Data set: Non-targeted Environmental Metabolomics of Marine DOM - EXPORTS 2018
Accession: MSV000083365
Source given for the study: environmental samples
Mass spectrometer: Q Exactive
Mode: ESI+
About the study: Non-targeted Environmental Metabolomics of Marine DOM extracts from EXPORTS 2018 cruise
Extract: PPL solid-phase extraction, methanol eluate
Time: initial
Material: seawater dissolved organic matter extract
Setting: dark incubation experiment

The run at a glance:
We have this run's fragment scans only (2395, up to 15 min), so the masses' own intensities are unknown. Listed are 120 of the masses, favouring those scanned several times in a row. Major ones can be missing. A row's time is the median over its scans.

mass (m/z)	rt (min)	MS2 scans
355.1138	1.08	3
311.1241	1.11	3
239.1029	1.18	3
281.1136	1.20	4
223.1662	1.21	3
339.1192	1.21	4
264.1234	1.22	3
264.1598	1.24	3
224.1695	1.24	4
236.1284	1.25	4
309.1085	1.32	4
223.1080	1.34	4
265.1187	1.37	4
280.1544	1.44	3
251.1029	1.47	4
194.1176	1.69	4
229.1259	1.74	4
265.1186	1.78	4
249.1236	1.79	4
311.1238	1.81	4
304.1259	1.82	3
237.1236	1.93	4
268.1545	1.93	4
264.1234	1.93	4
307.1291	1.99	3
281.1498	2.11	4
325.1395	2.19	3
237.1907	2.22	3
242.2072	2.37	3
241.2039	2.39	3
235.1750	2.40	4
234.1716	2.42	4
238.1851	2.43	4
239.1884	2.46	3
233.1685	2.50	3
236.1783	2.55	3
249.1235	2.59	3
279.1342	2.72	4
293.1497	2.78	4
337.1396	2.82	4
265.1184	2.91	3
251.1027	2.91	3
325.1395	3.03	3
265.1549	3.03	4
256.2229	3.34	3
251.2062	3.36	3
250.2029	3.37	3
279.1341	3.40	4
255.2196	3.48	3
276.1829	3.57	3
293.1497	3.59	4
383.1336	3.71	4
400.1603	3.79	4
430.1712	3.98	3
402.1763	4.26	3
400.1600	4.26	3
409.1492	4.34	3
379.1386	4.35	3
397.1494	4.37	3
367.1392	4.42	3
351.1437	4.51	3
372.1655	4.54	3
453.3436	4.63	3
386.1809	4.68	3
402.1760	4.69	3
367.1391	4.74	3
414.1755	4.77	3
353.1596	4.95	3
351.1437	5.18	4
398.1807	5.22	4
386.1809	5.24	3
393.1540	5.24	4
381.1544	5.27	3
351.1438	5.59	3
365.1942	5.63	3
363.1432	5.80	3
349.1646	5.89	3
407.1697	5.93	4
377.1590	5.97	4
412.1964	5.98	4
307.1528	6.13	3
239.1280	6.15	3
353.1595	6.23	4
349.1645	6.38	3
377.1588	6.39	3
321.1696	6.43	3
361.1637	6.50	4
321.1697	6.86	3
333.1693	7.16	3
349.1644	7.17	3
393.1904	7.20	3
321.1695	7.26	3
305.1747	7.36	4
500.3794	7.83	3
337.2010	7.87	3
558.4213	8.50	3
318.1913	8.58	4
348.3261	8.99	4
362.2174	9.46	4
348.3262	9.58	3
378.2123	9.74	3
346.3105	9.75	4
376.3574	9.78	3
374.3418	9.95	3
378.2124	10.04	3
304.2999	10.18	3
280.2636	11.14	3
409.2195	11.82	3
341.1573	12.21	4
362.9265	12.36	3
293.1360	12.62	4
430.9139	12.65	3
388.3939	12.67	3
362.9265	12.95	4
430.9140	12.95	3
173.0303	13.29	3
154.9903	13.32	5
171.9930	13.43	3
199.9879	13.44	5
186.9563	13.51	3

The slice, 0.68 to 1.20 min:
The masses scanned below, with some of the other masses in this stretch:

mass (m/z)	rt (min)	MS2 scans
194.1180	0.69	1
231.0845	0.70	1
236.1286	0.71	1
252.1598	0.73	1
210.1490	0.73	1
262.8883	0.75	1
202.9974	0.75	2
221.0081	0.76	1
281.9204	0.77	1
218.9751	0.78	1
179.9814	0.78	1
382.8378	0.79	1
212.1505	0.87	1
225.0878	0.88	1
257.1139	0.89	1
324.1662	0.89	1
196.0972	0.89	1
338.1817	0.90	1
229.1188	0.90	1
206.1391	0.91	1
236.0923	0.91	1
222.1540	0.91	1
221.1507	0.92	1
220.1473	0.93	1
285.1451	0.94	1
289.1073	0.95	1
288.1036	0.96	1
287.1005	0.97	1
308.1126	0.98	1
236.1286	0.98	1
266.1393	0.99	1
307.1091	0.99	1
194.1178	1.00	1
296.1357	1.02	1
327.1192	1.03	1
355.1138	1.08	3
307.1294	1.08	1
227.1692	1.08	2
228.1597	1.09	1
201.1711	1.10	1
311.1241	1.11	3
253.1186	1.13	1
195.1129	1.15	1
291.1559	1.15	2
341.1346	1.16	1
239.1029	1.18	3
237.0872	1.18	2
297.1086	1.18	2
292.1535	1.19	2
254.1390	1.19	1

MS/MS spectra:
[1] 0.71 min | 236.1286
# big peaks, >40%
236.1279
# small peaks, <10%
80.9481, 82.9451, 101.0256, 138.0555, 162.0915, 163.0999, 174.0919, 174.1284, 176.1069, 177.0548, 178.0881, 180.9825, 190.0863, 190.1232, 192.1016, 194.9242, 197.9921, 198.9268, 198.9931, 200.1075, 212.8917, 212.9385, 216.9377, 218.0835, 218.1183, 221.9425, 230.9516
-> Mass differences fit H2O to 218.1183, C2H6O to 190.0863, C3H9N to 177.0548, C2H4O2 to 176.1069. Ion formula probably C13H18NO3+. A better scan would help confirm this.

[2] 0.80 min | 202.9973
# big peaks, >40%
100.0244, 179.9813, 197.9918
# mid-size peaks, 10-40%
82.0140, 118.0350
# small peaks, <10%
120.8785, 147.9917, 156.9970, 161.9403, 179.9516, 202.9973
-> Likely magnesium adduct ion: MgC4H7N2O4S+.

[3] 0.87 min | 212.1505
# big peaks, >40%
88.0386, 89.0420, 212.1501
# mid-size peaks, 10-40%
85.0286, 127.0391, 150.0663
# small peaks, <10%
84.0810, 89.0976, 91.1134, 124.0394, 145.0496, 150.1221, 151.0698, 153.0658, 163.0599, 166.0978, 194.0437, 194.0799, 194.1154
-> By mass alone: 166.0978 C8H12N3O+. Formula: undetermined. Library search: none.

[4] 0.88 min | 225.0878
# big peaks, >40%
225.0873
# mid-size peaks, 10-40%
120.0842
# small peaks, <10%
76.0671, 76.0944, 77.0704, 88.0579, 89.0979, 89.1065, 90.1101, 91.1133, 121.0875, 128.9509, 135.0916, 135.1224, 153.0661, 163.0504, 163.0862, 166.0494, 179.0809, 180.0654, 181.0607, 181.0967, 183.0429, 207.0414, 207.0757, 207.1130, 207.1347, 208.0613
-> Ion formula C10H13N2O4+; adduct and structure open. A better scan would help confirm this.

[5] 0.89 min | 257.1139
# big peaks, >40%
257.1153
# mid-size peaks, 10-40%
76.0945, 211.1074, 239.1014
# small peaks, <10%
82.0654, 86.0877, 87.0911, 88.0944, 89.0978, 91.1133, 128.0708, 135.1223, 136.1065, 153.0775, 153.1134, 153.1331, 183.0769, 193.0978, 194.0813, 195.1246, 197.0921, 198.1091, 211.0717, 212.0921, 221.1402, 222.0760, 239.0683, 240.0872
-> Mass differences fit NH3 to 240.0872, CH2O2 to 211.1074, C2H4O2 to 197.0921, C5H7NO3 to 128.0708. By mass alone: 153.1134 C7H13N4+, 153.0775 C6H9N4O+, 128.0708 C6H10NO2+, 82.0654 C5H8N+. Formula: undetermined. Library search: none.

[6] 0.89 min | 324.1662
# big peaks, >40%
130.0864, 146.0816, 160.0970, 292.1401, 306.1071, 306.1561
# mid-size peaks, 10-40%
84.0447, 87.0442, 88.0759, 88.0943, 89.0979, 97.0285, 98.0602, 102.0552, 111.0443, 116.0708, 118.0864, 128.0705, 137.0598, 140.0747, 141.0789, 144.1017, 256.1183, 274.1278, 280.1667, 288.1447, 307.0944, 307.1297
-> C13H26NO8+; most likely C13H25NO8 as [M+H]+. No structure assigned.

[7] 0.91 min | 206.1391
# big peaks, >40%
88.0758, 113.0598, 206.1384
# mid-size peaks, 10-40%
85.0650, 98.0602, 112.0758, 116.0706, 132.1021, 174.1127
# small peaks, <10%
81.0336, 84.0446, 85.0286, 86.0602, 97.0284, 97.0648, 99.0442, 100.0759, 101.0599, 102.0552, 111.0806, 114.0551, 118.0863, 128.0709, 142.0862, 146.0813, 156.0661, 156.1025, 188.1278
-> Ion formula C9H20NO4+; adduct and structure open.

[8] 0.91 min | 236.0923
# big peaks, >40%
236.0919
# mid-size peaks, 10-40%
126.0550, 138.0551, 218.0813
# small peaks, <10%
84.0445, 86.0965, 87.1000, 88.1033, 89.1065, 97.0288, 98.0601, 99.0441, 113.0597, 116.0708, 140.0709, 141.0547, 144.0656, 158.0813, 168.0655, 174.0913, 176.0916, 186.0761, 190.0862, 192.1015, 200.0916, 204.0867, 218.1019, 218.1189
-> Fragments: 218.0813 C12H12NO3+, 138.0551 C7H8NO2+. Ion formula C12H14NO4+; adduct and structure open.

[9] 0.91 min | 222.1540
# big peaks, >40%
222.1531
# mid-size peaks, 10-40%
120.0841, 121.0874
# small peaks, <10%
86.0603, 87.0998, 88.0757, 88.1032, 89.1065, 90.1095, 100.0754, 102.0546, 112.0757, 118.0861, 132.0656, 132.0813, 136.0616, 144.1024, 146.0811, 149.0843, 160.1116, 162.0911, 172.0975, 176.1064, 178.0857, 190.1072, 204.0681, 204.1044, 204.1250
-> By mass alone: 118.0861 C5H12NO2+. Formula: undetermined. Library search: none.

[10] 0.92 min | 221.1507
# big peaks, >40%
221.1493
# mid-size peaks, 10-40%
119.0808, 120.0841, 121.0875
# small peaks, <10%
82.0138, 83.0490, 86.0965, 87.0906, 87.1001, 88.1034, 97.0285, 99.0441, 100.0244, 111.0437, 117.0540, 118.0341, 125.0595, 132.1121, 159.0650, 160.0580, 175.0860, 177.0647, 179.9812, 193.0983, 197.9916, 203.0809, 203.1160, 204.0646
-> By mass alone: 99.0441 C5H7O2+, 86.0965 C5H12N+. Formula: undetermined. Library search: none.

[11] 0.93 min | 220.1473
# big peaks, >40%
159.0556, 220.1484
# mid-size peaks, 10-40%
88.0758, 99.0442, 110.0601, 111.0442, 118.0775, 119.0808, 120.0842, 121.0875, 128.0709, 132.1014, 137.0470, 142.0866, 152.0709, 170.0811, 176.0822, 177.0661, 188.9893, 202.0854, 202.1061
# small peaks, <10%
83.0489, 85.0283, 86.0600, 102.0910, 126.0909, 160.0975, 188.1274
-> By mass alone: 102.0910 C5H12NO+, 88.0758 C4H10NO+, 86.0600 C4H8NO+. Formula: undetermined. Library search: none.

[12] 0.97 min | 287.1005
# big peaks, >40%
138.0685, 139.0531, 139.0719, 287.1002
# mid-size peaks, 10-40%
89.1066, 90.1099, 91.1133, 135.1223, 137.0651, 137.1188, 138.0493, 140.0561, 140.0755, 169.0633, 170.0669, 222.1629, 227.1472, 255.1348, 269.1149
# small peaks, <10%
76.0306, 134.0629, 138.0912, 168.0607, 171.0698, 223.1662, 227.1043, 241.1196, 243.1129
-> Ion formula probably C13H16N2NaO4+. This ion alone may not settle the call.

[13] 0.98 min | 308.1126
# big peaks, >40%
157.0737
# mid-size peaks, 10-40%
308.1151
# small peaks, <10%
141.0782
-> Tentative formulas, best first: C15H18NO6+ 0.84. The first would be C15H17NO6 as [M+H]+. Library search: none.

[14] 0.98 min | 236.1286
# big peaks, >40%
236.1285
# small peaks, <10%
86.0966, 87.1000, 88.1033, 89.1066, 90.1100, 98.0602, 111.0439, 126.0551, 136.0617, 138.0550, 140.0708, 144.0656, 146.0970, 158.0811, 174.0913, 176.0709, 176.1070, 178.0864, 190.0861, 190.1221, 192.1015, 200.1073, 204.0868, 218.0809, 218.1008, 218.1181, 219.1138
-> Mass differences fit H2O to 218.1181, 2 H2O to 200.1073, C2H6O to 190.0861, C2H4O2 to 176.1070. Ion formula probably C13H18NO3+.

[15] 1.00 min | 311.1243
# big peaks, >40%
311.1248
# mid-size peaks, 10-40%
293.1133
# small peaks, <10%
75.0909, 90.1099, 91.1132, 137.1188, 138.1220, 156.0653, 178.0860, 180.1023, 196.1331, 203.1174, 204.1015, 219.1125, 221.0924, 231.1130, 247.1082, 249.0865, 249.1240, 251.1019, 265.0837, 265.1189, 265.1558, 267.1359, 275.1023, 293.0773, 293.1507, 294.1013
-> Mass differences fit H2O to 293.1133, 2 H2O to 275.1023, CH2O2 to 265.1189, CH2O2 + H2O to 247.1082. Fragment formulas: 293.1133 C14H17N2O5+, 275.1023 C14H15N2O4+, 265.1189 C13H17N2O4+, 249.1240 C13H17N2O3+, 247.1082 C13H15N2O3+, 231.1130 C13H15N2O2+. C14H19N2O6+; most likely C14H18N2O6 as [M+H]+. No structure assigned.

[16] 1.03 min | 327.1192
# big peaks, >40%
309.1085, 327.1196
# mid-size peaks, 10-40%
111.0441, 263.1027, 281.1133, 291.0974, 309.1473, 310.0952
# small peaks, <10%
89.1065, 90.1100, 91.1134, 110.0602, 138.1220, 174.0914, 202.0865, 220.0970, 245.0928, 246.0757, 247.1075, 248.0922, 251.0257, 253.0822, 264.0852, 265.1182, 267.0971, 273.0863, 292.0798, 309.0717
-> Peaks explained: 309.1085 C14H17N2O6+, 291.0974 C14H15N2O5+, 111.0441 C6H7O2+. C14H19N2O7+; most likely C14H18N2O7 as [M+H]+. No structure assigned.

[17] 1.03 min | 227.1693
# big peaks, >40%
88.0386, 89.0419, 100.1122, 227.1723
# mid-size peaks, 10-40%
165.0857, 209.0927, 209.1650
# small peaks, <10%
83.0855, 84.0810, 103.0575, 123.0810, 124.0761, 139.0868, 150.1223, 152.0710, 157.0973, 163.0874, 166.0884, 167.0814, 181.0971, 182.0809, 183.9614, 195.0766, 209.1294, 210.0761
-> Formula: undetermined. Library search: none.

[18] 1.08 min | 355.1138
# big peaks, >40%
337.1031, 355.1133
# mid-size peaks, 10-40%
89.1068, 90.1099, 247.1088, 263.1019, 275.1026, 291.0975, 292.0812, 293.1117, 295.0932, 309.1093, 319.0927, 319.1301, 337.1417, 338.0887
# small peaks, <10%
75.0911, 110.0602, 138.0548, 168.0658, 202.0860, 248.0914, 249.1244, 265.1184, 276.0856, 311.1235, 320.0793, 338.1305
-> Mass differences fit H2O to 337.1031, 2 H2O to 319.0927, CH2O2 to 309.1093, CH2O2 + H2O to 291.0975. C15H19N2O8+; most likely C15H18N2O8 as [M+H]+. No structure assigned.

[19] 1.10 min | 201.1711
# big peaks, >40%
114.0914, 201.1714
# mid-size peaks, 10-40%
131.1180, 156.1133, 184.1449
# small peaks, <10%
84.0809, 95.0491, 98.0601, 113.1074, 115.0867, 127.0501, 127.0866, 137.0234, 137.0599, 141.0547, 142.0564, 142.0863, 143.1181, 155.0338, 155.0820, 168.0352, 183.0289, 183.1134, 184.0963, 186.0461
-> C9H21N4O+; most likely C9H20N4O as [M+H]+. No structure assigned.

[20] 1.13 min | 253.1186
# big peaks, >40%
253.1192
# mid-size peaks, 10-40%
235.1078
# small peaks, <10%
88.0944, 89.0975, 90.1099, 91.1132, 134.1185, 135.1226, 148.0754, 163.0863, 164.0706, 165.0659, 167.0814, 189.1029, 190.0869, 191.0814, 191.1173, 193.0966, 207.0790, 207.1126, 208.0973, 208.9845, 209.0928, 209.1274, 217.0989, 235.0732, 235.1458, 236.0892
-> Ion formula C12H17N2O4+; adduct and structure open.

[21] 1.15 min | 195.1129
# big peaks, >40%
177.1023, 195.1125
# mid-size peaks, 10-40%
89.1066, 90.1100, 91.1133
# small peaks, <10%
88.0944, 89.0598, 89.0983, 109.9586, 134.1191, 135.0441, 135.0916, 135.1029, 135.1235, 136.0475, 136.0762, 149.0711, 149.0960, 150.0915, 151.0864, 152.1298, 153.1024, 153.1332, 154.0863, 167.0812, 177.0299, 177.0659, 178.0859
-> Mass differences fit H2O to 177.1023. C10H15N2O2+; most likely C10H14N2O2 as [M+H]+. No structure assigned.

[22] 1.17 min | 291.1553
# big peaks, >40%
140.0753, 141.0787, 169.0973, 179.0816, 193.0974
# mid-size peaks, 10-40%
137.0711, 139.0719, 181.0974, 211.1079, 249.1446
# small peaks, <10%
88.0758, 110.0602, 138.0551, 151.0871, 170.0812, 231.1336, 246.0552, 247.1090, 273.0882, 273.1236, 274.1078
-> Mass differences fit C2H2O to 249.1446. C12H23N2O6+; most likely C12H22N2O6 as [M+H]+. No structure assigned.

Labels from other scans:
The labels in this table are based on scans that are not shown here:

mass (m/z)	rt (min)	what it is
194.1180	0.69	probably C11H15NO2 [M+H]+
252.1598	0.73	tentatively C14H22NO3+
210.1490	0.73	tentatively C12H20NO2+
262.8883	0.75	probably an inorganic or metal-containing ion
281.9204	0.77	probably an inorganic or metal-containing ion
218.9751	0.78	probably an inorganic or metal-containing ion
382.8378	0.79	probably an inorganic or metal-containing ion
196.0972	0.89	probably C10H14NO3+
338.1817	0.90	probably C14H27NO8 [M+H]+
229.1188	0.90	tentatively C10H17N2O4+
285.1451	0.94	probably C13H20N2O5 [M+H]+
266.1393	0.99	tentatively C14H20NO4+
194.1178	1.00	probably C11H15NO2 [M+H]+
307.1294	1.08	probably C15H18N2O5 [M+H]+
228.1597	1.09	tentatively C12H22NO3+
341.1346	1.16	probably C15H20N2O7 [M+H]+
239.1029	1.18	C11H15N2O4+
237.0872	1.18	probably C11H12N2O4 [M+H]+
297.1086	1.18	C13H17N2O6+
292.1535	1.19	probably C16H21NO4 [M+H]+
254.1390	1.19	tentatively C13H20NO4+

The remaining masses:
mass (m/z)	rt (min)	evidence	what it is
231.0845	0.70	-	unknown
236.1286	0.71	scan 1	tentatively C13H18NO3+
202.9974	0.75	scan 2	probably a magnesium adduct ion
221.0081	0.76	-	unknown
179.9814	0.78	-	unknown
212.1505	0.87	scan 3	unknown
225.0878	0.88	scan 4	probably C10H13N2O4+
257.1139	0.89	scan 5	unknown
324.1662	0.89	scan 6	probably C13H25NO8 [M+H]+
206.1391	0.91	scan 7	C9H20NO4+
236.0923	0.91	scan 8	C12H14NO4+
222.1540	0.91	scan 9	unknown
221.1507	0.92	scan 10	unknown
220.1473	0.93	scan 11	unknown
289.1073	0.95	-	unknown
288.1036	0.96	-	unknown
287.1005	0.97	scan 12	tentatively C13H16N2NaO4+
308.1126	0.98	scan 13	unknown
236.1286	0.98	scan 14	tentatively C13H18NO3+
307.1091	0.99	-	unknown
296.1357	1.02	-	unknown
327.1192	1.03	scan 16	probably C14H18N2O7 [M+H]+
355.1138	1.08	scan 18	probably C15H18N2O8 [M+H]+
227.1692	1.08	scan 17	unknown
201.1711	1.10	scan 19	probably C9H20N4O [M+H]+
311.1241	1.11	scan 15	probably C14H18N2O6 [M+H]+
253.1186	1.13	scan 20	C12H17N2O4+
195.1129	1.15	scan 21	probably C10H14N2O2 [M+H]+
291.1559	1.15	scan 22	probably C12H22N2O6 [M+H]+